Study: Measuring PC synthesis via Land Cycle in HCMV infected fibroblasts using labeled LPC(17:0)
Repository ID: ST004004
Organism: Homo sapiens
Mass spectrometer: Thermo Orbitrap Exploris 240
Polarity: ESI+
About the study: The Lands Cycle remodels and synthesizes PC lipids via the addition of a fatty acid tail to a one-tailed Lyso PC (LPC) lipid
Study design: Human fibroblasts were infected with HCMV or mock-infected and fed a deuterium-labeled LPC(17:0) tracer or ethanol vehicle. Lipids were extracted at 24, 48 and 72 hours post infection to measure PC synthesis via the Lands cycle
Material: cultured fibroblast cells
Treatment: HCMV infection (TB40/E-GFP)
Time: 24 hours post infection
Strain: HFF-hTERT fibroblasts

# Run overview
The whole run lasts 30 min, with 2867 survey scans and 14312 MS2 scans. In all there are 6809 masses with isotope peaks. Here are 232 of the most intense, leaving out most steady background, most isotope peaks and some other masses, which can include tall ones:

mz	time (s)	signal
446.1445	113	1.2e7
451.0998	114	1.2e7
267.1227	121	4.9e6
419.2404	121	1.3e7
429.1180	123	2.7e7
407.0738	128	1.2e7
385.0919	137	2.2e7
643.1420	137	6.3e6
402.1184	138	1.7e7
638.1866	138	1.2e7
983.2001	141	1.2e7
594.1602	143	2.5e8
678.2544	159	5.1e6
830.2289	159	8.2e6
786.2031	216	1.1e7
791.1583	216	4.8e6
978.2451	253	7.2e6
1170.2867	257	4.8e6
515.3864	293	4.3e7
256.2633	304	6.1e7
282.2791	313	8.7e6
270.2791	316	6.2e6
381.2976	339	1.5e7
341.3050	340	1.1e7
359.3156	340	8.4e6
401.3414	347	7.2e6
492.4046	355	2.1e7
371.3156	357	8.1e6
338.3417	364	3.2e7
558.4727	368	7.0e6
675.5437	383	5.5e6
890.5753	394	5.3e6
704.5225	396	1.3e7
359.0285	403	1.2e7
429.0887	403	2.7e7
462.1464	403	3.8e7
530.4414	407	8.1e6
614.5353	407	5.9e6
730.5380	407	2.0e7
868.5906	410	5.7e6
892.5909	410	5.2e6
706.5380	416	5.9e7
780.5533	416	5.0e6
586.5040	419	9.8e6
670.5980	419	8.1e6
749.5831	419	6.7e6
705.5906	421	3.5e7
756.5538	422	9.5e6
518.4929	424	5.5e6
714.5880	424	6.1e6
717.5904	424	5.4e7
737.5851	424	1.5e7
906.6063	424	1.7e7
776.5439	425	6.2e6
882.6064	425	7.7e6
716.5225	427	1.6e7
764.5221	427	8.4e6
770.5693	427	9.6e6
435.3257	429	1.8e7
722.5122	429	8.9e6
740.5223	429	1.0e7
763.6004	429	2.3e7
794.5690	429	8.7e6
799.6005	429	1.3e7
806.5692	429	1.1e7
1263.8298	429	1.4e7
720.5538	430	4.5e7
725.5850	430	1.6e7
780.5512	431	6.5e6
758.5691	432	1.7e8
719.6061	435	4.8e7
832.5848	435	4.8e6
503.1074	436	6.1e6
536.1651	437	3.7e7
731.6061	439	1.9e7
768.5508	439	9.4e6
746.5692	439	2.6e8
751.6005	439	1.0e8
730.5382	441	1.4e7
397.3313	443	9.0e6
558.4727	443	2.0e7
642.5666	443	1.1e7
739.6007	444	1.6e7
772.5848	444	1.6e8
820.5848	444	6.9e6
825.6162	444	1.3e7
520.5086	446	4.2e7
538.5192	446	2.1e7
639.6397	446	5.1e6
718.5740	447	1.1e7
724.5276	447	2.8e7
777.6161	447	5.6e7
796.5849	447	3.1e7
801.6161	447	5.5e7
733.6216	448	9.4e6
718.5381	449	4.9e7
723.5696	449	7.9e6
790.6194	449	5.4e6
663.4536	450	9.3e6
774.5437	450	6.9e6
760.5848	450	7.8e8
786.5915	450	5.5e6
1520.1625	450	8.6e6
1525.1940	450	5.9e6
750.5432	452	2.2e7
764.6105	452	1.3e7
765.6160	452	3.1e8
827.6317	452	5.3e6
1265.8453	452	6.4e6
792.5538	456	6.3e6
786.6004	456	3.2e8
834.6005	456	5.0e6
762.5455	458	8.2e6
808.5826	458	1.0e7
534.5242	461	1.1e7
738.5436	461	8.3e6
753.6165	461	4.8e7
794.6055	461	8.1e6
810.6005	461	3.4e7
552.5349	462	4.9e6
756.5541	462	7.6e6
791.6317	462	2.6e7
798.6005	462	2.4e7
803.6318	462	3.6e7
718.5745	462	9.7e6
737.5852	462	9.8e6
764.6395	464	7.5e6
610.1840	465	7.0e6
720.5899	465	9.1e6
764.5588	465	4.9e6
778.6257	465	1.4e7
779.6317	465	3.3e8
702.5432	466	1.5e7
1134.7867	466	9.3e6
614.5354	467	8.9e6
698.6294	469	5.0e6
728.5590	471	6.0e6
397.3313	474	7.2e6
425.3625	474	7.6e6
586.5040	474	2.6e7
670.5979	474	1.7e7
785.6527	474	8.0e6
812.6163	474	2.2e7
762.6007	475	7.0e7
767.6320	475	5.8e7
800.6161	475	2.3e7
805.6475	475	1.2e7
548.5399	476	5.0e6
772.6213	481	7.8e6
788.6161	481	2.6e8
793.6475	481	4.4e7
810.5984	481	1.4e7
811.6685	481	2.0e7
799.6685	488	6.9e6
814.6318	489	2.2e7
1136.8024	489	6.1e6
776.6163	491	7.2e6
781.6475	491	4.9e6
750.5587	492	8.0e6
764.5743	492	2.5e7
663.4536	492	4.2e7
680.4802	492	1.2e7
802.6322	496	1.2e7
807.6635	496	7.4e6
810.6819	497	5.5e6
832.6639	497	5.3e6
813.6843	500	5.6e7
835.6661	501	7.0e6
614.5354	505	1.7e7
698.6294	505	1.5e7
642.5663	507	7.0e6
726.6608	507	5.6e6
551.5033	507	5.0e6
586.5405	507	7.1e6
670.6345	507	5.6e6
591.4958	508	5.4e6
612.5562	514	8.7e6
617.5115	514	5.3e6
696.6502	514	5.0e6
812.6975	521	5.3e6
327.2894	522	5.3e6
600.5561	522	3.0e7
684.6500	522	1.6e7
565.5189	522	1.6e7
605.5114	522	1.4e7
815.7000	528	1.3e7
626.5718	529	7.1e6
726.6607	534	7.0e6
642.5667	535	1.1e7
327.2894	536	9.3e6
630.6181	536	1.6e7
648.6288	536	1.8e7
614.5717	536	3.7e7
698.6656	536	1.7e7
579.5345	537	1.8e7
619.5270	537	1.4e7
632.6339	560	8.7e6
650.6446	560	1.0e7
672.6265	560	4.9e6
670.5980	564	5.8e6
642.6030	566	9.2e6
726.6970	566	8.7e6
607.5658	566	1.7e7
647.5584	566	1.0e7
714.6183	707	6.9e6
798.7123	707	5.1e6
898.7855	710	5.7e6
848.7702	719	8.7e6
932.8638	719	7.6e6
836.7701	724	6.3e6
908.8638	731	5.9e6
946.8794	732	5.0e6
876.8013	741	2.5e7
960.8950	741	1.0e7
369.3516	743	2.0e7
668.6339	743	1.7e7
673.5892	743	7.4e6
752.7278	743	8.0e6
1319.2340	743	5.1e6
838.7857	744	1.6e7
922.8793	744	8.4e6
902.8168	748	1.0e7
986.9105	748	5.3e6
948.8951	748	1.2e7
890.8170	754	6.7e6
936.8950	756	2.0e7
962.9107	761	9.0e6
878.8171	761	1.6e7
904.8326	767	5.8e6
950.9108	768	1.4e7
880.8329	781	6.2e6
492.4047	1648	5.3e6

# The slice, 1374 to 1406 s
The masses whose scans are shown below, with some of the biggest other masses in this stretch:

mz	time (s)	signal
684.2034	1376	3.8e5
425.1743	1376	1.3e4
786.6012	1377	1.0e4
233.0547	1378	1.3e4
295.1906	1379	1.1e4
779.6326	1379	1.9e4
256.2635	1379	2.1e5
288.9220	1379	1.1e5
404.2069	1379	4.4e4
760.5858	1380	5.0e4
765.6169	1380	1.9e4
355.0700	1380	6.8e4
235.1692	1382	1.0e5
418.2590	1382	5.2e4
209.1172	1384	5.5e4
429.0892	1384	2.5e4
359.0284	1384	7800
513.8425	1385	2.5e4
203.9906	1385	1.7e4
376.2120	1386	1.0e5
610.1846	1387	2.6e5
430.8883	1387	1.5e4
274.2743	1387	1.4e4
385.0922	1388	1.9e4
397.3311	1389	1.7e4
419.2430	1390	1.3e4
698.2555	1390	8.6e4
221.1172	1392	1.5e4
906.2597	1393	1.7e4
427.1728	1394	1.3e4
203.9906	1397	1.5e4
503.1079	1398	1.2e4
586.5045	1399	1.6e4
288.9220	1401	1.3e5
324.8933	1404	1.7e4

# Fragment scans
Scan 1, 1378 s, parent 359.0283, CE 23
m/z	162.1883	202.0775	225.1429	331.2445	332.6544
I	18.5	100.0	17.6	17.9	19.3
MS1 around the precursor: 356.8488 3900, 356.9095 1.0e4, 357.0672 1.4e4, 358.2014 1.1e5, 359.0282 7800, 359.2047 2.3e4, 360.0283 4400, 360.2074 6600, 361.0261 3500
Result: Formula: undetermined. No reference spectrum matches. The spectrum may be mixed.

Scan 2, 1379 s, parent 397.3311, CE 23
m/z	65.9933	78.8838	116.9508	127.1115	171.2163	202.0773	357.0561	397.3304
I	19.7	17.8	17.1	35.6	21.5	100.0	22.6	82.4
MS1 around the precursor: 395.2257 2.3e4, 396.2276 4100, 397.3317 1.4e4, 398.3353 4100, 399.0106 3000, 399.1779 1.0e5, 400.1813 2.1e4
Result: Ion formula probably C24H45O4+. This scan alone may not settle the call.

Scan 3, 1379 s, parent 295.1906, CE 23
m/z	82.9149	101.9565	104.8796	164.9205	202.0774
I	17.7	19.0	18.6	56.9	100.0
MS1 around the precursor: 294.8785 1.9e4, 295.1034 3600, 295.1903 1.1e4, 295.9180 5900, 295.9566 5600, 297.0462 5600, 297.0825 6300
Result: Ion formula probably C17H27O4+. This ion alone may not settle the call. Much of the strong signal is not assigned to this ion. The spectrum may be mixed.

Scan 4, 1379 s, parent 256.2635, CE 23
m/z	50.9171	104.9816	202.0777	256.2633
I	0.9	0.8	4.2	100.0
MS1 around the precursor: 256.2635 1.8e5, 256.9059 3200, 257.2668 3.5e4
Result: Ion formula probably C16H34NO+. This ion alone may not settle the call.

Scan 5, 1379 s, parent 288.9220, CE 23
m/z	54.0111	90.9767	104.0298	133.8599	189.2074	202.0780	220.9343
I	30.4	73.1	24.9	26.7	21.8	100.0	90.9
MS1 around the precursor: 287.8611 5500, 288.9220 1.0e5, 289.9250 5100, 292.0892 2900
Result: Likely inorganic or metal-containing ion. This scan alone may not settle the call.

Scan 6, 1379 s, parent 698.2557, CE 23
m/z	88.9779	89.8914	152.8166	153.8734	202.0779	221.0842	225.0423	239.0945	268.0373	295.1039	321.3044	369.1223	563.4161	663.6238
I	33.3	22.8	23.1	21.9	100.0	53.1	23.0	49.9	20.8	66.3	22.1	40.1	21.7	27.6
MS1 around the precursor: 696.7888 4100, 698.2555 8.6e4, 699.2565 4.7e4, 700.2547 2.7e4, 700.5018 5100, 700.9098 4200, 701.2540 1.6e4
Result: Likely siloxane background ion. This scan alone may not settle the call.

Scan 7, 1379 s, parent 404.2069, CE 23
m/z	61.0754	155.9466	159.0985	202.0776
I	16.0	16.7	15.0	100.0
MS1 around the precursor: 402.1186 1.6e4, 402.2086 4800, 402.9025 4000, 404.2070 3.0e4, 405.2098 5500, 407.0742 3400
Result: Ion formula probably C22H30NO6+. This scan alone may not settle the call.

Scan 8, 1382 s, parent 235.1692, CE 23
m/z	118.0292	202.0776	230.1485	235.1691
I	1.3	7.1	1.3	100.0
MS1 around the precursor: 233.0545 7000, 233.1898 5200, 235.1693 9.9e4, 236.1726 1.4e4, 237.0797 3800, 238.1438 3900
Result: Ion formula probably C15H23O2+.

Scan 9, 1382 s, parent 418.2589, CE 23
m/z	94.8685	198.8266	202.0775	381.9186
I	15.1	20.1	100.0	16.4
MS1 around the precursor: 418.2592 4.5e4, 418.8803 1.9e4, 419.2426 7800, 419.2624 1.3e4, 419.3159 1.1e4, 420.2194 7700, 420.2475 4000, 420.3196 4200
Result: Ion formula probably C24H36NO5+.

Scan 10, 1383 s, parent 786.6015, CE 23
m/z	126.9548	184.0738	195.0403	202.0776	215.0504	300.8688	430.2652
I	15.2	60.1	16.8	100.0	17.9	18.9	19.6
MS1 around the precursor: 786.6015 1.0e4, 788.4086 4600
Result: Lipid: PC 36:2 (C44H84NO8P, [M+H]+).
Annotated peaks: 184.0738 = C5H15NO4P+

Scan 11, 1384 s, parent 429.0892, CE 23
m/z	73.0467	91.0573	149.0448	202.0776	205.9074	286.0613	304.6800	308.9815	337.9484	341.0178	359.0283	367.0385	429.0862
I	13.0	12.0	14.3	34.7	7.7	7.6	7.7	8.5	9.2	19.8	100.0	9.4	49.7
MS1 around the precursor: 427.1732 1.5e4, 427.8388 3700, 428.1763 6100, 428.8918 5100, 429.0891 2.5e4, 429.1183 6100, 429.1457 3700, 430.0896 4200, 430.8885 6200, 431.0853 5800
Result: Likely siloxane background ion.

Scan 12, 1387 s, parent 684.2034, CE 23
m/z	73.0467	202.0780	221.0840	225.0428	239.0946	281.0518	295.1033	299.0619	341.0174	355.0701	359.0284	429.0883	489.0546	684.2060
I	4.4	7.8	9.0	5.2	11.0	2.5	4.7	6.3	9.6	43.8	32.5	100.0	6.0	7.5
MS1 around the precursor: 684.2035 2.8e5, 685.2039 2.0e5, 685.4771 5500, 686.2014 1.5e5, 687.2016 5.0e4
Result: Likely siloxane background ion.

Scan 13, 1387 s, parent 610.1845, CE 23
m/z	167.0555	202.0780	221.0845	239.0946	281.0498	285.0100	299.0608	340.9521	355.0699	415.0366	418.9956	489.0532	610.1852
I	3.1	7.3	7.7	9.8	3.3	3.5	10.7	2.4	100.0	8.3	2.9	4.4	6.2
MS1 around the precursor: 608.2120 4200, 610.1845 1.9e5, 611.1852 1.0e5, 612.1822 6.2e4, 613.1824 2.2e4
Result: Likely siloxane background ion.

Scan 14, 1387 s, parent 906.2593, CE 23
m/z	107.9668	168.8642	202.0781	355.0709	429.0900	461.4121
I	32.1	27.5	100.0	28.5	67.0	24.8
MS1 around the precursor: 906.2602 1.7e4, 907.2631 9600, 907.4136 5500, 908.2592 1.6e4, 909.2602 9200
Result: Likely siloxane background ion.

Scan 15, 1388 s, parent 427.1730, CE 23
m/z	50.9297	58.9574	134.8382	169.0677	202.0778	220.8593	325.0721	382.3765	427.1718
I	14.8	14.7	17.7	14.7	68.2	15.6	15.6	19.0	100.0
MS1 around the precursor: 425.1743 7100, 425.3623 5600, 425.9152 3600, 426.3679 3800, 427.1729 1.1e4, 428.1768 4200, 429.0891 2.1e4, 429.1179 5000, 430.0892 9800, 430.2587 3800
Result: Formula candidates: C25H28FO3S+, score 0.11. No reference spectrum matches.

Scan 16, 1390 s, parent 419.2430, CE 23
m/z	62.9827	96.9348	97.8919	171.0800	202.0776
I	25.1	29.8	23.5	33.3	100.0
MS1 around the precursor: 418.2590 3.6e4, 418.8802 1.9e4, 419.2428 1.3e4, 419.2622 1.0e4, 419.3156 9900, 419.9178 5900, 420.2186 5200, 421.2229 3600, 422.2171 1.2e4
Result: Formula candidates: C24H35O6+, score 0.23. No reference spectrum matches. The spectrum may be mixed.

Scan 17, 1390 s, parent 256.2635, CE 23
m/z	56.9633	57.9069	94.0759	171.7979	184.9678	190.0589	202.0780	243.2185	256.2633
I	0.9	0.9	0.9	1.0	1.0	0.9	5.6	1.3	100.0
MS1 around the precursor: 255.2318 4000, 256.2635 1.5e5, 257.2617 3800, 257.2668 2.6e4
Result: Ion formula C16H34NO+; adduct and structure open. This scan alone may not settle the call.

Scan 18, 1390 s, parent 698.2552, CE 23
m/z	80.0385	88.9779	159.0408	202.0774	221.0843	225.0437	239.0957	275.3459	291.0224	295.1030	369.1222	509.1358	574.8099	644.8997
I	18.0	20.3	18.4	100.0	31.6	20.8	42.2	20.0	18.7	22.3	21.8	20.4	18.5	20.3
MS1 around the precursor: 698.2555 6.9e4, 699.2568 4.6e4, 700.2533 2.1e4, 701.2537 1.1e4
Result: Likely siloxane background ion. This scan alone may not settle the call.

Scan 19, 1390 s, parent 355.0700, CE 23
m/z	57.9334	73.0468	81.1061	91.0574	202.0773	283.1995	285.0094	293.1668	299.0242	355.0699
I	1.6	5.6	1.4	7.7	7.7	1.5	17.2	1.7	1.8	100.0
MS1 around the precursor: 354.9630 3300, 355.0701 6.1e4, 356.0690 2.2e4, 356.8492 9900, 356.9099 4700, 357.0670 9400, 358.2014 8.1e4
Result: Likely siloxane background ion.

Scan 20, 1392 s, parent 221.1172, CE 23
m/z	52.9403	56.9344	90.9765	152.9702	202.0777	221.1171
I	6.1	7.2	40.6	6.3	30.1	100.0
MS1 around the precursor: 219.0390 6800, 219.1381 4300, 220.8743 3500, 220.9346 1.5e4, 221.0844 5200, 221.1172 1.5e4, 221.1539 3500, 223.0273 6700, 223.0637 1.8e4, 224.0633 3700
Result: Ion formula probably C13H17O3+. The spectrum may be mixed.

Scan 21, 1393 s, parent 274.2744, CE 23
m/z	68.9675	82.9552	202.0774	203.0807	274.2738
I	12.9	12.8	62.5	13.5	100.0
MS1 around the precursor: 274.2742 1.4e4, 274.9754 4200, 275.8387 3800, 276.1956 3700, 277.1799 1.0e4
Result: Ion formula probably C16H36NO2+. This scan alone may not settle the call. Much of the strong signal is not assigned to this ion.

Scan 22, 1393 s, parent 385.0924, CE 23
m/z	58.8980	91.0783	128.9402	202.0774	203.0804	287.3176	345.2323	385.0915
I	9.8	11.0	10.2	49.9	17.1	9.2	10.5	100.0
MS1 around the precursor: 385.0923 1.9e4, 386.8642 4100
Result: Formula candidates: C18H17ClF3N2O2+, score 0.39. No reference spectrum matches.

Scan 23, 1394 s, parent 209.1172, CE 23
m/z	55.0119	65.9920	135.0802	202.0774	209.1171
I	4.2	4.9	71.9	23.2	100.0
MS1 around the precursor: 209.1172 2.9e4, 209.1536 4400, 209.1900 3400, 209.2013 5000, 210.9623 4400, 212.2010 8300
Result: Likely formula C12H16O3 ([M+H]+, ion C12H17O3+).
Annotated peaks: 135.0802 = C9H11O+; 209.1171 = precursor

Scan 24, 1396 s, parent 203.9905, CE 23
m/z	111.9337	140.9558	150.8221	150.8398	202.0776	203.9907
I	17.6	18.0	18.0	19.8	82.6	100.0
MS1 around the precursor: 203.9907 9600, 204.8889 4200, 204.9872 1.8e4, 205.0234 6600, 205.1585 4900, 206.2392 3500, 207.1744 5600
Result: Likely inorganic or metal-containing ion.

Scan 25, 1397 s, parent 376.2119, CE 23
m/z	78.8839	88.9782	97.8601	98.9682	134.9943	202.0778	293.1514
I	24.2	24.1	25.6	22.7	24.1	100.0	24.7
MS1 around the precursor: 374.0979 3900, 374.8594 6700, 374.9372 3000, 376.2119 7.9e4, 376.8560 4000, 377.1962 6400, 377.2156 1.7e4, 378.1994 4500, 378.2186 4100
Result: Ion formula probably C21H30NO5+. This ion alone may not settle the call.

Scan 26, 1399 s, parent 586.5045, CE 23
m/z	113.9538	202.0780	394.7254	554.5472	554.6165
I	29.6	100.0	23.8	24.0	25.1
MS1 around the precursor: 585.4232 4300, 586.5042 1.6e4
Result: Likely inorganic or metal-containing ion.

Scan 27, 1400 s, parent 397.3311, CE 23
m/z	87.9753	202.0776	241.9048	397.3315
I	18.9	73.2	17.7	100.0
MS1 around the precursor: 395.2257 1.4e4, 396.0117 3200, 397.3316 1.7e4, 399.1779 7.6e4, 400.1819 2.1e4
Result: Ion formula probably C24H45O4+. This scan alone may not settle the call.

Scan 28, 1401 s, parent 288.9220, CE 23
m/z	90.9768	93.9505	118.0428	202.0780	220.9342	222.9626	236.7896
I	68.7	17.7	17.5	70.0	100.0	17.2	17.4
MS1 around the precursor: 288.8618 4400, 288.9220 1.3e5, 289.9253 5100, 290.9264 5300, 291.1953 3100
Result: Likely inorganic or metal-containing ion. This scan alone may not settle the call.

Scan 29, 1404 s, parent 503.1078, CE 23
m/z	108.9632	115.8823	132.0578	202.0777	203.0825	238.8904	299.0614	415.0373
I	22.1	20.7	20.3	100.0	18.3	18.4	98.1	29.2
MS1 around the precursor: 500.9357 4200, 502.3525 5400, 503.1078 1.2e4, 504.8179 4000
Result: Likely siloxane background ion.

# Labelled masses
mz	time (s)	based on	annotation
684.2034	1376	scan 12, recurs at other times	probably a siloxane background ion (perhaps background, or a peak's tail)
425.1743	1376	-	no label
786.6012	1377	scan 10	PC 36:2, C44H84NO8P [M+H]+
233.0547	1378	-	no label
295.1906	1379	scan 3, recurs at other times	tentatively C17H27O4+ (the spectrum may be mixed) (perhaps background, or a peak's tail)
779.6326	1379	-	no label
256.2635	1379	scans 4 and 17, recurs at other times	tentatively C16H34NO+ (perhaps background, or a peak's tail)
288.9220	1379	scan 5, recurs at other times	probably an inorganic or metal-containing ion (perhaps background, or a peak's tail)
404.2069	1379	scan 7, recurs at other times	tentatively C22H30NO6+ (perhaps background, or a peak's tail)
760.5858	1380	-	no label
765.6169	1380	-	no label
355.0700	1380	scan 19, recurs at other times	probably a siloxane background ion (perhaps background, or a peak's tail)
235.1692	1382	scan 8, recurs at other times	tentatively C15H23O2+ (perhaps background, or a peak's tail)
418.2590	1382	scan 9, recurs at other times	tentatively C24H36NO5+ (perhaps background, or a peak's tail)
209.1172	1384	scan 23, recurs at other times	probably C12H16O3 [M+H]+ (perhaps background, or a peak's tail)
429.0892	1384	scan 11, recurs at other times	probably a siloxane background ion (perhaps background, or a peak's tail)
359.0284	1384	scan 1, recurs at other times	no label (perhaps background, or a peak's tail)
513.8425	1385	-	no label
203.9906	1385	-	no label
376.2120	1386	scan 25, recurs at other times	tentatively C21H30NO5+ (perhaps background, or a peak's tail)
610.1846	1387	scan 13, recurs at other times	probably a siloxane background ion (perhaps background, or a peak's tail)
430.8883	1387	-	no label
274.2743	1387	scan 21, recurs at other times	tentatively C16H36NO2+ (the spectrum may be mixed) (perhaps background, or a peak's tail)
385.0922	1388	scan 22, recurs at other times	no label (perhaps background, or a peak's tail)
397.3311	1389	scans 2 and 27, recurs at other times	tentatively C24H45O4+ (perhaps background, or a peak's tail)
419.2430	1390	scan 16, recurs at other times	no label (perhaps background, or a peak's tail)
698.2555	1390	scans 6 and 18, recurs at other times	probably a siloxane background ion (perhaps background, or a peak's tail)
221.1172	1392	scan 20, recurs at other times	tentatively C13H17O3+ (the spectrum may be mixed) (perhaps background, or a peak's tail)
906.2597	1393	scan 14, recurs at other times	probably a siloxane background ion (perhaps background, or a peak's tail)
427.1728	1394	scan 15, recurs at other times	no label (perhaps background, or a peak's tail)
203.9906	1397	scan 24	probably an inorganic or metal-containing ion
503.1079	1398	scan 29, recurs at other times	probably a siloxane background ion (perhaps background, or a peak's tail)
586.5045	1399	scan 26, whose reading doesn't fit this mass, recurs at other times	no label (perhaps background, or a peak's tail)
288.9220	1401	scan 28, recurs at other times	probably an inorganic or metal-containing ion (perhaps background, or a peak's tail)
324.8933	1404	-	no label